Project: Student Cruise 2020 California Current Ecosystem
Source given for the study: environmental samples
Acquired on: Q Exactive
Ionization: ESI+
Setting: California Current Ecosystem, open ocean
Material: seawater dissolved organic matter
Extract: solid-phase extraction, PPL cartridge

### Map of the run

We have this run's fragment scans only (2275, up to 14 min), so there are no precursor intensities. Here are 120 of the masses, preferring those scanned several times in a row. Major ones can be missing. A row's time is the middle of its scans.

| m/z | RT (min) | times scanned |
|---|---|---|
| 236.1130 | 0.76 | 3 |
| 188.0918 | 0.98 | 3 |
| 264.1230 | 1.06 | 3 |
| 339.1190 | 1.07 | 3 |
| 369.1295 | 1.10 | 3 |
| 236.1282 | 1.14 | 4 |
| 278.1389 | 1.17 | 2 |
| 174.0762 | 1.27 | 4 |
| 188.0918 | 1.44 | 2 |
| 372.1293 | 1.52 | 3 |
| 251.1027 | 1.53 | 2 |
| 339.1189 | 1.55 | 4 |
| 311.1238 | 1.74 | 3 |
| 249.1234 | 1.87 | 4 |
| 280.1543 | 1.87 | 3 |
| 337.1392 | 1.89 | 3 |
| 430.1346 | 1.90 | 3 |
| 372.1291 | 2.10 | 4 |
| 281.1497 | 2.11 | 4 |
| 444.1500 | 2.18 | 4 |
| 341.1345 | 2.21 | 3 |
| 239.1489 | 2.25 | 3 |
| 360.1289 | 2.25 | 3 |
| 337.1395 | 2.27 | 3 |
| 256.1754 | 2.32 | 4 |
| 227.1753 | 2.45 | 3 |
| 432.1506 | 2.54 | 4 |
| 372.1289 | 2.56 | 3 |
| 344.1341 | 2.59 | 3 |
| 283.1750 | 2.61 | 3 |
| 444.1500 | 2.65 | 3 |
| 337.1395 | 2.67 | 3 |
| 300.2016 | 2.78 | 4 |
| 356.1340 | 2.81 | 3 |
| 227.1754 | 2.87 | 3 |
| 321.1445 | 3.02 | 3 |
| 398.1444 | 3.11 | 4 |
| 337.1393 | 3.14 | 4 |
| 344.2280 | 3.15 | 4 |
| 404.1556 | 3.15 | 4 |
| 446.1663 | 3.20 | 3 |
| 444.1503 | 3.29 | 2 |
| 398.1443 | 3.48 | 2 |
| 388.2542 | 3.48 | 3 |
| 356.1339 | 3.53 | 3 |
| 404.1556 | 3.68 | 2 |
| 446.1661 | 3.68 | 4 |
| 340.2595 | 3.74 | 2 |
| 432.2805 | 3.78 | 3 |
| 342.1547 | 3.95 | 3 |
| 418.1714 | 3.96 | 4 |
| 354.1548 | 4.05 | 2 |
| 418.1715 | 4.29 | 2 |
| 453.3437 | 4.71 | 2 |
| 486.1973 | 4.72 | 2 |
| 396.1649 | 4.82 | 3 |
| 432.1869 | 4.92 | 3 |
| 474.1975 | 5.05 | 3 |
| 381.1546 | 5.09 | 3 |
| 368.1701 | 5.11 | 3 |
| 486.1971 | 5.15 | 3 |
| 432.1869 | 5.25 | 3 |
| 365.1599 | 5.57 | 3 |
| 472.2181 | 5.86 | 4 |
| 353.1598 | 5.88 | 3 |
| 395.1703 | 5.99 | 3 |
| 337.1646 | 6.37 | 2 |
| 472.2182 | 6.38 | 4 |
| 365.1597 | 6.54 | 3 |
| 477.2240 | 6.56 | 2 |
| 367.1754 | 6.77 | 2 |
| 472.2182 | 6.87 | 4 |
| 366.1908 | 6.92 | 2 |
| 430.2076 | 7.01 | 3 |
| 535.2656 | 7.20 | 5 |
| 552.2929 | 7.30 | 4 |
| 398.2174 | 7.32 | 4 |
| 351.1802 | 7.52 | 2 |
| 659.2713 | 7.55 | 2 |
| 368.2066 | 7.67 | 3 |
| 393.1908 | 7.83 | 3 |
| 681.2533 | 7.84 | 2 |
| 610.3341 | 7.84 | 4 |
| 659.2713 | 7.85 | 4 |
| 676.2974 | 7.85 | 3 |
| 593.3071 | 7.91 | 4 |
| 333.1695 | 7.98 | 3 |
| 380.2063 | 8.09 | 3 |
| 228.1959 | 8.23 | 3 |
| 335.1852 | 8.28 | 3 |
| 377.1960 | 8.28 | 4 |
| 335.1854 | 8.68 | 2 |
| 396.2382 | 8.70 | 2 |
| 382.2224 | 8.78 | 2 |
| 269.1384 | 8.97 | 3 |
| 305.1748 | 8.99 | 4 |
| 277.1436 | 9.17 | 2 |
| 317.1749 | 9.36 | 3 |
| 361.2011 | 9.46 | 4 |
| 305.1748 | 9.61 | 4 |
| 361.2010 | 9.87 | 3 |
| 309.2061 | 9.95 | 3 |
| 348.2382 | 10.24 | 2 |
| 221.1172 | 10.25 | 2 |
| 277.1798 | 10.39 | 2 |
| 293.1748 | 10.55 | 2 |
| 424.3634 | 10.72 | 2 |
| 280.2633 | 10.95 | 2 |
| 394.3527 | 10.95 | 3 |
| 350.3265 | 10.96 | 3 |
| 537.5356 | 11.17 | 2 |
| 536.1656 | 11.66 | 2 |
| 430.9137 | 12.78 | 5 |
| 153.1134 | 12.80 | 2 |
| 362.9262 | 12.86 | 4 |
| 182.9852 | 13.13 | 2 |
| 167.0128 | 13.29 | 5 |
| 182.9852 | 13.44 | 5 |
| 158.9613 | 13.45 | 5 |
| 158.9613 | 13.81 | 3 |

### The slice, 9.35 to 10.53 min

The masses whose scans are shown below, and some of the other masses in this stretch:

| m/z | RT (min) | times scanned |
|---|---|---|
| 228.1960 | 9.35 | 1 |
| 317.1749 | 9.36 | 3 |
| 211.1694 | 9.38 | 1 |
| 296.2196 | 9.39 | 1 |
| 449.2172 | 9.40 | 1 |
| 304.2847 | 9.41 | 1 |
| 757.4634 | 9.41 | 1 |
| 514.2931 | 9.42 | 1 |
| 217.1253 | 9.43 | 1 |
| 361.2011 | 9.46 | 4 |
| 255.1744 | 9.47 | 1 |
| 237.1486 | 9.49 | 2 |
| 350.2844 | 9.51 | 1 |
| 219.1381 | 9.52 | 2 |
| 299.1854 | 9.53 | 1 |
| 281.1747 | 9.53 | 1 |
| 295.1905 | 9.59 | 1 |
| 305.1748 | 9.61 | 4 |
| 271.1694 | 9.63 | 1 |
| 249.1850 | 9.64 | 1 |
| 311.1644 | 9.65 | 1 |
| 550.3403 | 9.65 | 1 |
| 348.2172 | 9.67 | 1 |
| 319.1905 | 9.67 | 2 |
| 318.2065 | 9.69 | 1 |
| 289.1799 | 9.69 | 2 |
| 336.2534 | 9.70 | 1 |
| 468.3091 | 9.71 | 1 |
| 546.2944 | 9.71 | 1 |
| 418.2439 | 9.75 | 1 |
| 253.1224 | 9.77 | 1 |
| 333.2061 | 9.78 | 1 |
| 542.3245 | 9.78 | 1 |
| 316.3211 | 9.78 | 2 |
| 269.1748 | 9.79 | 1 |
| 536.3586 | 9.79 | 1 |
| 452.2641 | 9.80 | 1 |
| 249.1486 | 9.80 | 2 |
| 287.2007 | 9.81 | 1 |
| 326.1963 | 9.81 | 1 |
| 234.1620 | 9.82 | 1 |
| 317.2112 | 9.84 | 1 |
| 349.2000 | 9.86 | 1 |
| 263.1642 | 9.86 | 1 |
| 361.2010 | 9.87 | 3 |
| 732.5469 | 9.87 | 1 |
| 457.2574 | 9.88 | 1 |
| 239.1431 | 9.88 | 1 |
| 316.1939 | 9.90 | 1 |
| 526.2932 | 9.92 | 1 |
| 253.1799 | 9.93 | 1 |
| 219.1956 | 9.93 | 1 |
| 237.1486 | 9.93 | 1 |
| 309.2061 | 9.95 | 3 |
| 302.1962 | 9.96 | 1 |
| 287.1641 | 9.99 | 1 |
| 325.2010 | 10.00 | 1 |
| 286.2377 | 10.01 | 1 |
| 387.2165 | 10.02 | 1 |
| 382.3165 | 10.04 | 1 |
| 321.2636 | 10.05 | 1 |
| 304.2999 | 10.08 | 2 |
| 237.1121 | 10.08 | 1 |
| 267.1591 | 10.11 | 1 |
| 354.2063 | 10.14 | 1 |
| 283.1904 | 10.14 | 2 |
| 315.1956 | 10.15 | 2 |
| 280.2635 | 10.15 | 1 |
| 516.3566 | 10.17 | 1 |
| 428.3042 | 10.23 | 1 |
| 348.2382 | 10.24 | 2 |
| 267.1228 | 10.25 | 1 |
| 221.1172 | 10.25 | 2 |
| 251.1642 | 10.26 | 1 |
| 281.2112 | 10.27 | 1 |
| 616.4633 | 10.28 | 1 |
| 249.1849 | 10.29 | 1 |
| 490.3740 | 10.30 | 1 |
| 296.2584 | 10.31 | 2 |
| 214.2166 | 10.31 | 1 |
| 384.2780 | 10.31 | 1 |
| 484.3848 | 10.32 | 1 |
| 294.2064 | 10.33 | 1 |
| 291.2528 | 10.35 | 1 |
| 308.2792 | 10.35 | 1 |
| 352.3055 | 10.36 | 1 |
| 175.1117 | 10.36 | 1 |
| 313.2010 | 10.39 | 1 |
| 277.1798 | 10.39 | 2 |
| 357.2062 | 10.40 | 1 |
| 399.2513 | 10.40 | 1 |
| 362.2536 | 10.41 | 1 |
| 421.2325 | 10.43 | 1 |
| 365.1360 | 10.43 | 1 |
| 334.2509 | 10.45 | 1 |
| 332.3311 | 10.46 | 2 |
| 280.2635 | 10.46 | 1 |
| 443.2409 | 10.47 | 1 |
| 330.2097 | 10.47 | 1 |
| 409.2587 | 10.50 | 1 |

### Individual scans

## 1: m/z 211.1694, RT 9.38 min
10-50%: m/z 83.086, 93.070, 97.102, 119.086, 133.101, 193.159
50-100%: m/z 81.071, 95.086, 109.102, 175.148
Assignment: Probably FA 13:1;O, C13H24O3, as [M+H-H2O]+. (p = 0.72).
Peaks:
81.071 = C6H9+ loss of C7H14O2
83.086 = C6H11+ loss of C7H12O2
93.070 = C7H9+ loss of C6H14O2
95.086 = C7H11+ loss of C6H12O2
97.102 = C7H13+ loss of C6H10O2
109.102 = C8H13+ loss of C5H10O2
133.101 = C10H13+
175.148 = C13H19+ loss of 2 H2O
193.159 = C13H21O+ loss of H2O

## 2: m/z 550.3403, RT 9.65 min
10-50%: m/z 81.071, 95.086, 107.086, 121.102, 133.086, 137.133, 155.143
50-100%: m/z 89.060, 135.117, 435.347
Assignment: Ion C27H52NO8S+, likely [M+NH4]+ of C27H48O8S; structure open. A better scan would help confirm this. (p = 0.83).
Peaks:
81.071 = C6H9+
95.086 = C7H11+
107.086 = C8H11+
121.102 = C9H13+
135.117 = C10H15+
137.133 = C10H17+
155.143 = C10H19O+

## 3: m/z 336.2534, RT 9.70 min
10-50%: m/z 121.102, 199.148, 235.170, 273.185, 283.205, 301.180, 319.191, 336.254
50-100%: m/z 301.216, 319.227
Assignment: Ion C20H34NO3+, likely [M+NH4]+ of C20H30O3; structure open.

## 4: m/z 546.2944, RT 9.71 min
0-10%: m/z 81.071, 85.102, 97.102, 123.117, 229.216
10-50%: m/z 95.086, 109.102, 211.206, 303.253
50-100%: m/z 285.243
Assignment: A weak lead: SQMG 14:0, C23H44O11S, [M+NH4]+. (p = 0.67).
Peaks:
81.071 = C6H9+
85.102 = C6H13+
95.086 = C7H11+
97.102 = C7H13+
109.102 = C8H13+
123.117 = C9H15+
211.206 = C14H27O+
229.216 = C14H29O2+
285.243 = C17H33O3+
303.253 = C17H35O4+

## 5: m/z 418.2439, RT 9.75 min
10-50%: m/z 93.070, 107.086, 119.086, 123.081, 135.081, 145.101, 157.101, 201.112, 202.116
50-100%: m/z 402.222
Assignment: Ion formula C20H36NO8+; adduct and structure open. A better scan would help confirm this. (p = 0.98).
Peaks:
93.070 = C7H9+
107.086 = C8H11+
119.086 = C9H11+
123.081 = C8H11O+
135.081 = C9H11O+
145.101 = C11H13+
157.101 = C12H13+
201.112 = C10H17O4+

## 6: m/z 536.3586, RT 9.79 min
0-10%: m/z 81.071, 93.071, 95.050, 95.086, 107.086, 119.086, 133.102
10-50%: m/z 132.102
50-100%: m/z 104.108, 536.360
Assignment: Likely LDGCC 20:5, CCC=CCC=CCC=CCC=CCC=CCCCC(=O)OCC(O)COC(OCC[N+](C)(C)C)C(=O)[O-] or a close isomer (C30H49NO7, [M+H]+). (p = 0.73).
Chance of each structure for C30H49NO7 [M+H]+:
LDGCC 20:5, CCC=CCC=CCC=CCC=CCC=CCCCC(=O)OCC(O)COC(OCC[N+](C)(C)C)C(=O)[O-]: 22%
none of these: 78%
Peaks:
81.071 = C6H9+
93.071 = C7H9+
95.050 = C6H7O+
95.086 = C7H11+
104.108 = C5H14NO+
107.086 = C8H11+
119.086 = C9H11+
132.102 = C6H14NO2+
133.102 = C10H13+
536.360 = C30H50NO7+ precursor

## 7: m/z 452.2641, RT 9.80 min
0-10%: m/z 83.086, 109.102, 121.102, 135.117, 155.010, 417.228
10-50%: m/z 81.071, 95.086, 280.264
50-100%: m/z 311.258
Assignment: Best ion formula, uncertain: C24H38NO7+. A better scan would help confirm this. (p = 0.89).
Peaks:
81.071 = C6H9+
83.086 = C6H11+
95.086 = C7H11+
109.102 = C8H13+
121.102 = C9H13+
135.117 = C10H15+
280.264 = C18H34NO+ loss of C6H4O6
311.258 = C19H35O3+ loss of C5H3NO4
417.228 = C24H33O6+ loss of H2O + NH3

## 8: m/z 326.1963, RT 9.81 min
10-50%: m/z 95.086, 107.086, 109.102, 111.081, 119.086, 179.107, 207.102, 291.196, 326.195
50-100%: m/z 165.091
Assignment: Ion C17H28NO5+, likely [M+NH4]+ of C17H24O5; structure open. (p = 0.86).
Peaks:
95.086 = C7H11+
107.086 = C8H11+
109.102 = C8H13+
111.081 = C7H11O+
119.086 = C9H11+
165.091 = C10H13O2+ loss of C7H15NO3
179.107 = C11H15O2+ loss of C6H13NO3
207.102 = C12H15O3+ loss of C5H13NO2
326.195 = C17H28NO5+ precursor

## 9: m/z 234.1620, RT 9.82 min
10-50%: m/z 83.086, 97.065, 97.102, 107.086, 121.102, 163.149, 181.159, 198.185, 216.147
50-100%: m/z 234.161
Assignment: Precursor loses HCl to 198.185. Small ions: 163.149 C12H19+, 121.102 C9H13+, 107.086 C8H11+, 97.102 C7H13+, 97.065 C6H9O+, 83.086 C6H11+.

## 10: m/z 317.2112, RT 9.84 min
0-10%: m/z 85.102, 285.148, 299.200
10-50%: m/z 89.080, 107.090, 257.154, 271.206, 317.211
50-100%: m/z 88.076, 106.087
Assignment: Ion formula C20H29O3+; adduct and structure open.

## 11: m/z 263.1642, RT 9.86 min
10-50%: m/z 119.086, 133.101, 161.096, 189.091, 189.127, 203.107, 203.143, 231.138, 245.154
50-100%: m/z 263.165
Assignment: Ion formula C16H23O3+; adduct and structure open. (p = 1.00).
Peaks:
119.086 = C9H11+ loss of C7H12O3
133.101 = C10H13+ loss of C6H10O3
161.096 = C11H13O+ loss of C5H10O2
189.091 = C12H13O2+ loss of C4H10O
189.127 = C13H17O+ loss of C3H6O2
203.107 = C13H15O2+ loss of C3H8O
203.143 = C14H19O+ loss of C2H4O2
245.154 = C16H21O2+ loss of H2O
263.165 = C16H23O3+ precursor

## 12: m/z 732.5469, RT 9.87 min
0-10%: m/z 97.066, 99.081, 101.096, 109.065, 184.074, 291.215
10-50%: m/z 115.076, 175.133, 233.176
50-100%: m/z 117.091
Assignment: Likely PPG (12), CC(O)COC(C)COC(C)COC(C)COC(C)COC(C)COC(C)COC(C)COC(C)COC(C)COC(C)COC(C)CO (C36H74O13, [M+NH4]+). (p = 0.87). Likely class: Organooxygen compounds.
Chance of each structure for C36H74O13 [M+NH4]+:
PPG (12), CC(O)COC(C)COC(C)COC(C)COC(C)COC(C)COC(C)COC(C)COC(C)COC(C)COC(C)COC(C)CO: 87%
none of these: 13%
Peaks:
97.066 = C6H9O+
99.081 = C6H11O+
101.096 = C6H13O+
109.065 = C7H9O+
115.076 = C6H11O2+
117.091 = C6H13O2+
175.133 = C9H19O3+
233.176 = C12H25O4+

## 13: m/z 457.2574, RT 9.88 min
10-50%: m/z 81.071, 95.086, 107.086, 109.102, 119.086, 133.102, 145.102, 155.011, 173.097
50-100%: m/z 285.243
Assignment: A weak lead: LPG 14:0, C20H41O9P, [M+H]+. (p = 0.53).
Peaks:
81.071 = C6H9+
95.086 = C7H11+
107.086 = C8H11+
109.102 = C8H13+
119.086 = C9H11+
133.102 = C10H13+
145.102 = C11H13+
155.011 = C3H8O5P+
173.097 = C12H13O+
285.243 = C17H33O3+ loss of C3H9O6P

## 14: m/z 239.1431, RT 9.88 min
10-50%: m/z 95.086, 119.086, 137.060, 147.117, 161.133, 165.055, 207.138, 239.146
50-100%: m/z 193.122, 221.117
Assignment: Best ion formula, uncertain: C17H19O+. A better scan would help confirm this. Much of the strong signal is not assigned to this ion.

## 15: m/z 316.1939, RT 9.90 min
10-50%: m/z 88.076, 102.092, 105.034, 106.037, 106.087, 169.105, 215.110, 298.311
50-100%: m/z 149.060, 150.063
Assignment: Ion C16H30NO3S+, likely [M+H]+ of C16H29NO3S; structure open. A better scan would help confirm this. (p = 0.86).
Peaks:
88.076 = C4H10NO+
102.092 = C5H12NO+
105.034 = C7H5O+
106.087 = C4H12NO2+
149.060 = C9H9O2+
169.105 = C10H17S+ loss of C6H13NO3
215.110 = C11H19O2S+ loss of C5H11NO

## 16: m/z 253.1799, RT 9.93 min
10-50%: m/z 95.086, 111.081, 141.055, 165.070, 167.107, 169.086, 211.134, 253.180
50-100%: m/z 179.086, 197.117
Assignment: Ion C15H25O3+, likely [M+H]+ of C15H24O3; structure open. (p = 0.86).
Peaks:
95.086 = C7H11+ loss of C8H14O3
111.081 = C7H11O+ loss of C8H14O2
141.055 = C7H9O3+ loss of C8H16
167.107 = C10H15O2+ loss of C5H10O
169.086 = C9H13O3+ loss of C6H12
197.117 = C11H17O3+ loss of C4H8
211.134 = C12H19O3+ loss of C3H6
253.180 = C15H25O3+ precursor

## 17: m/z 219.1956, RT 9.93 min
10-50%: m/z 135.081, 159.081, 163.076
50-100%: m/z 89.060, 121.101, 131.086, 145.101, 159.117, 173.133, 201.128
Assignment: Best ion formula, uncertain: C12H27O3+. This spectrum alone may not be enough to confirm it.

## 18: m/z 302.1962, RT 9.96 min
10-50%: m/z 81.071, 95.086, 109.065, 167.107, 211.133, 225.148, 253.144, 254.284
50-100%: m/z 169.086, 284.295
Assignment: Ion C15H28NO5+, likely [M+NH4]+ of C15H24O5; structure open. (p = 0.95).
Peaks:
81.071 = C6H9+
95.086 = C7H11+
109.065 = C7H9O+ loss of C8H19NO4
167.107 = C10H15O2+ loss of C5H13NO3
169.086 = C9H13O3+ loss of C6H15NO2
211.133 = C12H19O3+ loss of C3H9NO2
253.144 = C14H21O4+

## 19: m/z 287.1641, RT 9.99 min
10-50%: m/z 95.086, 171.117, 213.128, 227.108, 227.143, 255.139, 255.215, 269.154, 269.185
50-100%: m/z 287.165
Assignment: Ion formula C18H23O3+; adduct and structure open. (p = 1.00).
Peaks:
95.086 = C7H11+ loss of C11H12O3
171.117 = C13H15+ loss of C5H8O3
213.128 = C15H17O+ loss of C3H6O2
227.108 = C15H15O2+ loss of C3H8O
255.139 = C17H19O2+ loss of CH4O
269.154 = C18H21O2+ loss of H2O
287.165 = C18H23O3+ precursor

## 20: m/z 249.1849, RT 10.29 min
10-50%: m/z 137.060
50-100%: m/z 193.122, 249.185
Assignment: Likely 3',5'-Bis(tert-butyl)-4'-hydroxyacetophenone, CC(=O)c1cc(C(C)(C)C)c(O)c(C(C)(C)C)c1 (C16H24O2, [M+H]+). (p = 0.86).
Chance of each structure for C16H24O2 [M+H]+:
3',5'-Bis(tert-butyl)-4'-hydroxyacetophenone, CC(=O)c1cc(C(C)(C)C)c(O)c(C(C)(C)C)c1: 86%
1-(3,5-dibutyl-4-hydroxyphenyl)ethanone, CCCCc1cc(C(C)=O)cc(CCCC)c1O: 4%
none of these: 10%
Peaks:
137.060 = C8H9O2+ loss of C8H16
193.122 = C12H17O2+ (*c1cc(C(C)=O)cc(C(C)(C)C)c1O)
249.185 = C16H25O2+ precursor

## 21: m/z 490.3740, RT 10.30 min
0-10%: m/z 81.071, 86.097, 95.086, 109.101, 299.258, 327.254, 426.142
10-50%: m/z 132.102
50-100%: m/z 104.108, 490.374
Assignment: Likely LDGCC 16:0, CCCCCCCCCCCCCCCC(=O)OCC(O)COC(OCC[N+](C)(C)C)C(=O)[O-] or a close isomer (C26H51NO7, [M+H]+). (p = 0.82).
Peaks:
104.108 = C5H14NO+
132.102 = C6H14NO2+
490.374 = C26H52NO7+ precursor

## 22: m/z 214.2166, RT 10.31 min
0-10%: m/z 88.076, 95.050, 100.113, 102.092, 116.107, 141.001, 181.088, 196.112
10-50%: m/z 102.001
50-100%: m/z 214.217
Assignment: Best ion formula, uncertain: C13H28NO+.

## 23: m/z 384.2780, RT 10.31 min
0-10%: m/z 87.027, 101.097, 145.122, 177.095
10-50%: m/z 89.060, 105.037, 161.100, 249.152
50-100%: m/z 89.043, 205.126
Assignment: Small ions: 101.097 C6H13O+, 89.060 C4H9O2+.

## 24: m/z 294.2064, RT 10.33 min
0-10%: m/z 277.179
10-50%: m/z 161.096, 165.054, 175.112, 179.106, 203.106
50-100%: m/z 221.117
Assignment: Ion formula C17H28NO3+; adduct and structure open.

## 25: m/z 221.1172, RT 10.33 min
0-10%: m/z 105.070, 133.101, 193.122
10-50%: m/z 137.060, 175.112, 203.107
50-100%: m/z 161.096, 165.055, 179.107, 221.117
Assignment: Ion C13H17O3+, likely [M+H]+ of C13H16O3; structure open. (p = 0.82).
Chance of each structure for C13H16O3 [M+H]+:
CC(=O)C=CC12OC1(C)C=CC(=O)C2(C)C: 29%
7-tert-butyl-1-oxaspiro[4.5]deca-6,9-diene-2,8-dione, CC(C)(C)C1=CC2(C=CC1=O)CCC(=O)O2: 5%
none of these: 66%
Peaks:
133.101 = C10H13+ loss of C3H4O3
137.060 = C8H9O2+ loss of C5H8O
161.096 = C11H13O+ loss of C2H4O2
165.055 = C9H9O3+ loss of C4H8
175.112 = C12H15O+ loss of CH2O2
179.107 = C11H15O2+ loss of C2H2O
193.122 = C12H17O2+ loss of CO
203.107 = C13H15O2+ loss of H2O
221.117 = C13H17O3+ precursor

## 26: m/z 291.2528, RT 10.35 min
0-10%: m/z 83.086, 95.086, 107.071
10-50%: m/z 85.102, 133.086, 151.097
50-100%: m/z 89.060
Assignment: Ion formula C16H35O4+; adduct and structure open. (p = 1.00). Likely class: Organooxygen compounds.
Peaks:
85.102 = C6H13+
107.071 = C4H11O3+ loss of C12H24O
151.097 = C6H15O4+ loss of C10H20

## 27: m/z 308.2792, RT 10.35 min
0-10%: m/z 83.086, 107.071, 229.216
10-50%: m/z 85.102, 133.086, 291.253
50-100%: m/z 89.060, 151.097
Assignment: Tentatively 2-[2-(2-decoxyethoxy)ethoxy]ethanol, CCCCCCCCCCOCCOCCOCCO or a related isomer (C16H34O4, [M+NH4]+). (p = 0.56). Likely class: Organooxygen compounds.
Peaks:
85.102 = C6H13+
107.071 = C4H11O3+
151.097 = C6H15O4+ loss of C10H23N
291.253 = C16H35O4+ loss of NH3

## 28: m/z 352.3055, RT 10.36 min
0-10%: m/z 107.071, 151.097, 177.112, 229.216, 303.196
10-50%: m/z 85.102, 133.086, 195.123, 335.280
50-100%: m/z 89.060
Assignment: Ion C18H42NO5+, likely [M+NH4]+ of C18H38O5; structure open. (p = 0.98). Likely class: Organooxygen compounds.
Chance of each structure for C18H38O5 [M+NH4]+:
2-[2-[2-(2-decoxyethoxy)ethoxy]ethoxy]ethanol, CCCCCCCCCCOCCOCCOCCOCCO: 37%
2-[2-[2-[2-(8-methylnonoxy)ethoxy]ethoxy]ethoxy]ethanol, CC(C)CCCCCCCOCCOCCOCCOCCO: 5%
none of these: 58%
Peaks:
85.102 = C6H13+
107.071 = C4H11O3+
151.097 = C6H15O4+
195.123 = C8H19O5+ loss of C10H23N
335.280 = C18H39O5+ loss of NH3

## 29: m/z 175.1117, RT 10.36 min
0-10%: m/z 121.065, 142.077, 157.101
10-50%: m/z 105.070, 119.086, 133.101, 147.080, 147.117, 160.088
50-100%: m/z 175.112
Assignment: Ion formula C12H15O+; adduct and structure open. (p = 1.00).
Peaks:
105.070 = C8H9+ loss of C4H6O
119.086 = C9H11+ loss of C3H4O
121.065 = C8H9O+ loss of C4H6
133.101 = C10H13+ loss of C2H2O
142.077 = C11H10+•
147.080 = C10H11O+ loss of C2H4
147.117 = C11H15+ loss of CO
157.101 = C12H13+ loss of H2O
175.112 = C12H15O+ precursor

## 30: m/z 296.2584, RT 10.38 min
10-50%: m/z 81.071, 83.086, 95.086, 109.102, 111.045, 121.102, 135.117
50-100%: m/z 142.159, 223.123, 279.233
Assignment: Ion formula C18H34NO2+; adduct and structure open. (p = 0.99).
Peaks:
81.071 = C6H9+
83.086 = C6H11+
95.086 = C7H11+
109.102 = C8H13+ loss of C10H21NO2
111.045 = C6H7O2+ loss of C12H27N
121.102 = C9H13+ loss of C9H21NO2
135.117 = C10H15+ loss of C8H19NO2
279.233 = C18H31O2+ loss of NH3

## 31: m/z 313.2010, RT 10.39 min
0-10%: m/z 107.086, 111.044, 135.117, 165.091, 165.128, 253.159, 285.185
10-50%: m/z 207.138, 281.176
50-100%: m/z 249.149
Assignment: Ion C17H29O5+, likely [M+H]+ of C17H28O5; structure open. (p = 0.77).
Peaks:
111.044 = C6H7O2+
165.091 = C10H13O2+ loss of C7H16O3
207.138 = C13H19O2+ loss of C4H10O3
249.149 = C15H21O3+
281.176 = C16H25O4+ loss of CH4O

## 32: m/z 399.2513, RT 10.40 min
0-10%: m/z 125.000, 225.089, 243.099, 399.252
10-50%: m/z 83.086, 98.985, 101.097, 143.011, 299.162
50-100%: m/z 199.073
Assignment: Tri(butoxyethyl)phosphate, C18H39O7P, [M+H]+, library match (level 2). SMILES CCCCOCCOP(=O)(OCCOCCCC)OCCOCCCC. Belongs to Organic acids and derivatives / Organic phosphoric acids and derivatives.
Peaks:
83.086 = C6H11+
98.985 = H4O4P+
101.097 = C6H13O+ (*CCOCCCC)
125.000 = C2H6O4P+
143.011 = C2H8O5P+
199.073 = C6H16O5P+
225.089 = C8H18O5P+ loss of C10H22O2
243.099 = C8H20O6P+ loss of C10H20O
299.162 = C12H28O6P+ (*OP(=O)(OCCOCCCC)OCCOCCCC)
399.252 = C18H40O7P+ precursor

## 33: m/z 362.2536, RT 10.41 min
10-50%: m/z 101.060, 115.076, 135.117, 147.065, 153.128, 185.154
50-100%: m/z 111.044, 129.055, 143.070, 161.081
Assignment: Ion C18H36NO6+, likely [M+NH4]+ of C18H32O6; structure open. (p = 1.00). Likely class: Fatty Acyls.
Peaks:
101.060 = C5H9O2+
111.044 = C6H7O2+
115.076 = C6H11O2+
129.055 = C6H9O3+
135.117 = C10H15+
143.070 = C7H11O3+
147.065 = C6H11O4+
153.128 = C10H17O+
161.081 = C7H13O4+
185.154 = C11H21O2+ loss of C7H15NO4

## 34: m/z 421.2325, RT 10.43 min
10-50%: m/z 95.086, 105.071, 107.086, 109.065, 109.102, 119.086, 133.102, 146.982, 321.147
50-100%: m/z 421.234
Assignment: Comes out with scan 32, and the two masses fit one molecule, C18H39O7P, as [M+H]+ there and [M+Na]+ here. Likely Tri(butoxyethyl)phosphate, CCCCOCCOP(=O)(OCCOCCCC)OCCOCCCC (C18H39O7P, [M+Na]+). (p = 0.73). Likely class: Organic phosphoric acids and derivatives. A better scan would help confirm this.
Chance of each structure for C18H39O7P [M+Na]+:
Tri(butoxyethyl)phosphate, CCCCOCCOP(=O)(OCCOCCCC)OCCOCCCC: 76%
tris[2-(2-methylpropoxy)ethyl] phosphate, CC(C)COCCOP(=O)(OCCOCC(C)C)OCCOCC(C)C: 5%
none of these: 19%
Peaks:
95.086 = C7H11+
105.071 = C8H9+
107.086 = C8H11+
109.065 = C7H9O+
109.102 = C8H13+
119.086 = C9H11+
133.102 = C10H13+
146.982 = C2H5NaO4P+
421.234 = C18H39NaO7P+ precursor

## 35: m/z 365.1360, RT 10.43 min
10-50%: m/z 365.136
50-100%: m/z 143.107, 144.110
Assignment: Ion C20H22NaO5+, likely [M+Na]+ of C20H22O5; structure open. A better scan would help confirm this. (p = 0.84).
Peaks:
143.107 = C8H15O2+
365.136 = C20H22NaO5+ precursor

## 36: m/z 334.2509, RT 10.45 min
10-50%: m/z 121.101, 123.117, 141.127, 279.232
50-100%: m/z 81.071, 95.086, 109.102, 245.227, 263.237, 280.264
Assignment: Small ions: 123.117 C9H15+, 121.101 C9H13+, 109.102 C8H13+, 95.086 C7H11+, 81.071 C6H9+.

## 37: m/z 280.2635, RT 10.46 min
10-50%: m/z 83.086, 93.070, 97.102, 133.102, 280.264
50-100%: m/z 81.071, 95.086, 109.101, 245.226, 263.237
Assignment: Ion formula C18H34NO+; adduct and structure open. (p = 0.99).
Peaks:
81.071 = C6H9+ loss of C12H25NO
83.086 = C6H11+ loss of C12H23NO
93.070 = C7H9+ loss of C11H25NO
95.086 = C7H11+ loss of C11H23NO
97.102 = C7H13+ loss of C11H21NO
109.101 = C8H13+ loss of C10H21NO
133.102 = C10H13+
245.226 = C18H29+ loss of H2O + NH3
263.237 = C18H31O+ loss of NH3
280.264 = C18H34NO+ precursor

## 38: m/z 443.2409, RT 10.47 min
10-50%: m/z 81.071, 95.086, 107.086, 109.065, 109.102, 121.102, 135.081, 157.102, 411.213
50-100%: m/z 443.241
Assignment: Small ions: 157.102 C12H13+, 135.081 C9H11O+, 121.102 C9H13+, 109.102 C8H13+, 109.065 C7H9O+, 107.086 C8H11+, 95.086 C7H11+, 81.071 C6H9+.

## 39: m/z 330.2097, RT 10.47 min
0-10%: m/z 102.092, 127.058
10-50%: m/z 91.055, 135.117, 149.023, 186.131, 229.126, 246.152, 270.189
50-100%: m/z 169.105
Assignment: Ion C17H32NO3S+, likely [M+H]+ of C17H31NO3S; structure open. (p = 0.90).
Peaks:
91.055 = C7H7+
102.092 = C5H12NO+
127.058 = C7H11S+
135.117 = C10H15+ loss of C7H17NO3S
169.105 = C10H17S+ loss of C7H15NO3
186.131 = C10H20NS+ loss of C7H12O3
229.126 = C12H21O2S+ loss of C5H11NO
246.152 = C12H24NO2S+ loss of C5H8O
270.189 = C15H28NOS+ loss of C2H4O2

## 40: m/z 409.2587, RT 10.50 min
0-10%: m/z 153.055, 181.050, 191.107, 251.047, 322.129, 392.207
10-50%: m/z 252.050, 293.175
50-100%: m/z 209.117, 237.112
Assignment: Ion C23H37O6+, likely [M+H]+ of C23H36O6; structure open. (p = 0.86).
Peaks:
153.055 = C8H9O3+
181.050 = C9H9O4+
191.107 = C12H15O2+
209.117 = C12H17O3+
237.112 = C13H17O4+ loss of C10H20O2
293.175 = C17H25O4+ loss of C6H12O2

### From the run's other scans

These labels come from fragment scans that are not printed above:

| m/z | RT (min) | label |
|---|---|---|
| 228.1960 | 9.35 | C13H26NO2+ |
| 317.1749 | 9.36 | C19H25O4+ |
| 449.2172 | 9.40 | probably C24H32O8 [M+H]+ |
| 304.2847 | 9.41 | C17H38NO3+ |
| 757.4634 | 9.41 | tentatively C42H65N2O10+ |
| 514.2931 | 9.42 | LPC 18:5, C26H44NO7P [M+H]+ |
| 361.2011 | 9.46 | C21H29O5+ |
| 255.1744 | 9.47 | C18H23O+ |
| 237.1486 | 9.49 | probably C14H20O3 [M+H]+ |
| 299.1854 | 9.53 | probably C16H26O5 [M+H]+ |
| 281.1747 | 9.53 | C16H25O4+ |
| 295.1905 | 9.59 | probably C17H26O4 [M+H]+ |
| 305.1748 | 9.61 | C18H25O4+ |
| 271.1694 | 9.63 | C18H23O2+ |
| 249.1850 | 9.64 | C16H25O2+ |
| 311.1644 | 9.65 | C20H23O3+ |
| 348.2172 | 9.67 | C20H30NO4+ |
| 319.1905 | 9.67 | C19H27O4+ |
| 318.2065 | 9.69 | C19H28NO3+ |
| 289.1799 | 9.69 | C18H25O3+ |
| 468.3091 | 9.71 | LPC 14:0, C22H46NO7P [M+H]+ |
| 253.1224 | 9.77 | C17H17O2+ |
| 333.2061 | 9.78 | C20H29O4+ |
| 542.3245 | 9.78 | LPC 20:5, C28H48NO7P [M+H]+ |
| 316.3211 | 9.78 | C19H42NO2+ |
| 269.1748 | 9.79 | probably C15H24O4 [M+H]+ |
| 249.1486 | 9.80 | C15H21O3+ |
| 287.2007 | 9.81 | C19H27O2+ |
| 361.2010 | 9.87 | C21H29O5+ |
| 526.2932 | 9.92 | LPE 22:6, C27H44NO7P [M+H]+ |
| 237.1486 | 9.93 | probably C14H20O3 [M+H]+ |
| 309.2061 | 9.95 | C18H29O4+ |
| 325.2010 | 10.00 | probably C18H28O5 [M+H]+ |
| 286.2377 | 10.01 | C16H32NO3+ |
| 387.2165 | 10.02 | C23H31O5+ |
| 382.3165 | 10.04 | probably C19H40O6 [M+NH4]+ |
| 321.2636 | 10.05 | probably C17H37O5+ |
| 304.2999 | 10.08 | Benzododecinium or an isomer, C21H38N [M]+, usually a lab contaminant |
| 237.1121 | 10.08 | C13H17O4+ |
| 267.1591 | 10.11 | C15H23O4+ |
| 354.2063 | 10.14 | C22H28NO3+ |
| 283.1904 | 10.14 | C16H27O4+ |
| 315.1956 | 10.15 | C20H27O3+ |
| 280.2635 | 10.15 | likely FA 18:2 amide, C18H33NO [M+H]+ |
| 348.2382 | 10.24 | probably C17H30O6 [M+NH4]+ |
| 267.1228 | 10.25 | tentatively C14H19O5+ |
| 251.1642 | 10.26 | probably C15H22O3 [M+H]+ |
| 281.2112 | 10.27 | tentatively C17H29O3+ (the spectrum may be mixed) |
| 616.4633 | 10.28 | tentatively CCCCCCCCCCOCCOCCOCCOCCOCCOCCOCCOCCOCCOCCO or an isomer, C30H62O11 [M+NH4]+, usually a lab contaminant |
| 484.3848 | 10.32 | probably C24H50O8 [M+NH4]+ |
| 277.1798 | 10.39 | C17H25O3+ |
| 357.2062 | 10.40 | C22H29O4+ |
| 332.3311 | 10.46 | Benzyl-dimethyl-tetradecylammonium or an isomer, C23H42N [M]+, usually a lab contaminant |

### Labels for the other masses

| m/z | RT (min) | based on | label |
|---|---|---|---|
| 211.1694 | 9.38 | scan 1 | likely FA 13:1;O, C13H24O3 [M+H-H2O]+ |
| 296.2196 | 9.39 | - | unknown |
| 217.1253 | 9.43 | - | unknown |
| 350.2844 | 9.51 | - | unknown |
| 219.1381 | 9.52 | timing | probably [M+H-H2O]+ of the molecule that gives 237.1486 (C14H20O3) |
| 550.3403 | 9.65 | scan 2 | probably C27H48O8S [M+NH4]+ |
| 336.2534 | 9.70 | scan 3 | probably C20H30O3 [M+NH4]+ |
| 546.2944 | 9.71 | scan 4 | tentatively SQMG 14:0, C23H44O11S [M+NH4]+ |
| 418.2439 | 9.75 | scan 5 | probably C20H36NO8+ |
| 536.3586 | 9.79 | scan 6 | likely LDGCC 20:5 or an isomer, C30H49NO7 [M+H]+ |
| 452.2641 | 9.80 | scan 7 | tentatively C24H38NO7+ |
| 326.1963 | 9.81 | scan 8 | probably C17H24O5 [M+NH4]+ |
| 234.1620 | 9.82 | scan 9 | unknown |
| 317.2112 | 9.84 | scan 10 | probably C20H29O3+ |
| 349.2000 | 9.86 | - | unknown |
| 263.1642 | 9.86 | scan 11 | C16H23O3+ |
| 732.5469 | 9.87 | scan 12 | likely PPG (12), C36H74O13 [M+NH4]+, usually a lab contaminant |
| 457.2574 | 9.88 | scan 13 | tentatively LPG 14:0, C20H41O9P [M+H]+ |
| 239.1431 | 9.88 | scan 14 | tentatively C17H19O+ (the spectrum may be mixed) |
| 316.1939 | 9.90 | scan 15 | probably C16H29NO3S [M+H]+ |
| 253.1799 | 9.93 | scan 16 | probably C15H24O3 [M+H]+ |
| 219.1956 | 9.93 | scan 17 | tentatively C12H27O3+ |
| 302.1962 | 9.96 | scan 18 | probably C15H24O5 [M+NH4]+ |
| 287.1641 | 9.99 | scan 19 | C18H23O3+ |
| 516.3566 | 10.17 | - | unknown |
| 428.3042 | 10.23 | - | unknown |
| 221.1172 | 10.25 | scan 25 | probably C13H16O3 [M+H]+ |
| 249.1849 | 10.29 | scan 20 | likely 3',5'-Bis(tert-butyl)-4'-hydroxyacetophenone, C16H24O2 [M+H]+, usually a lab contaminant |
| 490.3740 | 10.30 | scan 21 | likely LDGCC 16:0 or an isomer, C26H51NO7 [M+H]+ |
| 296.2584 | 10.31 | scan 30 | C18H34NO2+ |
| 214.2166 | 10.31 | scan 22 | tentatively C13H28NO+ |
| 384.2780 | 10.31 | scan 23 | unknown |
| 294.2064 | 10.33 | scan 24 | probably C17H28NO3+ |
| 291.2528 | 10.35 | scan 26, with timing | probably [M+H]+ of the molecule that gives 308.2792 (tentatively 2-[2-(2-decoxyethoxy)ethoxy]ethanol or an isomer), usually a lab contaminant |
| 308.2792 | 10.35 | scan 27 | tentatively 2-[2-(2-decoxyethoxy)ethoxy]ethanol or an isomer, C16H34O4 [M+NH4]+, usually a lab contaminant |
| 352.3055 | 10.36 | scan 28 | probably C18H38O5 [M+NH4]+ |
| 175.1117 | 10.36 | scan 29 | C12H15O+ |
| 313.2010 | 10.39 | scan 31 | probably C17H28O5 [M+H]+ |
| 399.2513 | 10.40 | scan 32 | putatively Tri(butoxyethyl)phosphate, C18H39O7P [M+H]+, usually a lab contaminant |
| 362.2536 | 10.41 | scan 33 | probably C18H32O6 [M+NH4]+ |
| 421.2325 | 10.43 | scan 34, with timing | probably [M+Na]+ of the molecule that gives 399.2513 (putatively Tri(butoxyethyl)phosphate), usually a lab contaminant |
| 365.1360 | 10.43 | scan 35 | probably C20H22O5 [M+Na]+ |
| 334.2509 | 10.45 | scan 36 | unknown |
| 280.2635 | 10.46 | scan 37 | C18H34NO+ |
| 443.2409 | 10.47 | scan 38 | unknown |
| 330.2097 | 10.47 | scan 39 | probably C17H31NO3S [M+H]+ |
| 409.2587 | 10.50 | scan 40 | probably C23H36O6 [M+H]+ |

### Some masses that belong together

- At 9.49 min, 2 masses probably come from one molecule, C14H20O3: 237.1486 [M+H]+ and 219.1381 [M+H-H2O]+.
- At 10.35 min, 2 masses probably come from one molecule, tentatively 2-[2-(2-decoxyethoxy)ethoxy]ethanol or an isomer (C16H34O4), usually a lab contaminant: 308.2792 [M+NH4]+ and 291.2528 [M+H]+.
- At 10.40 min, 2 masses probably come from one molecule, putatively Tri(butoxyethyl)phosphate (C18H39O7P), usually a lab contaminant: 399.2513 [M+H]+ and 421.2325 [M+Na]+.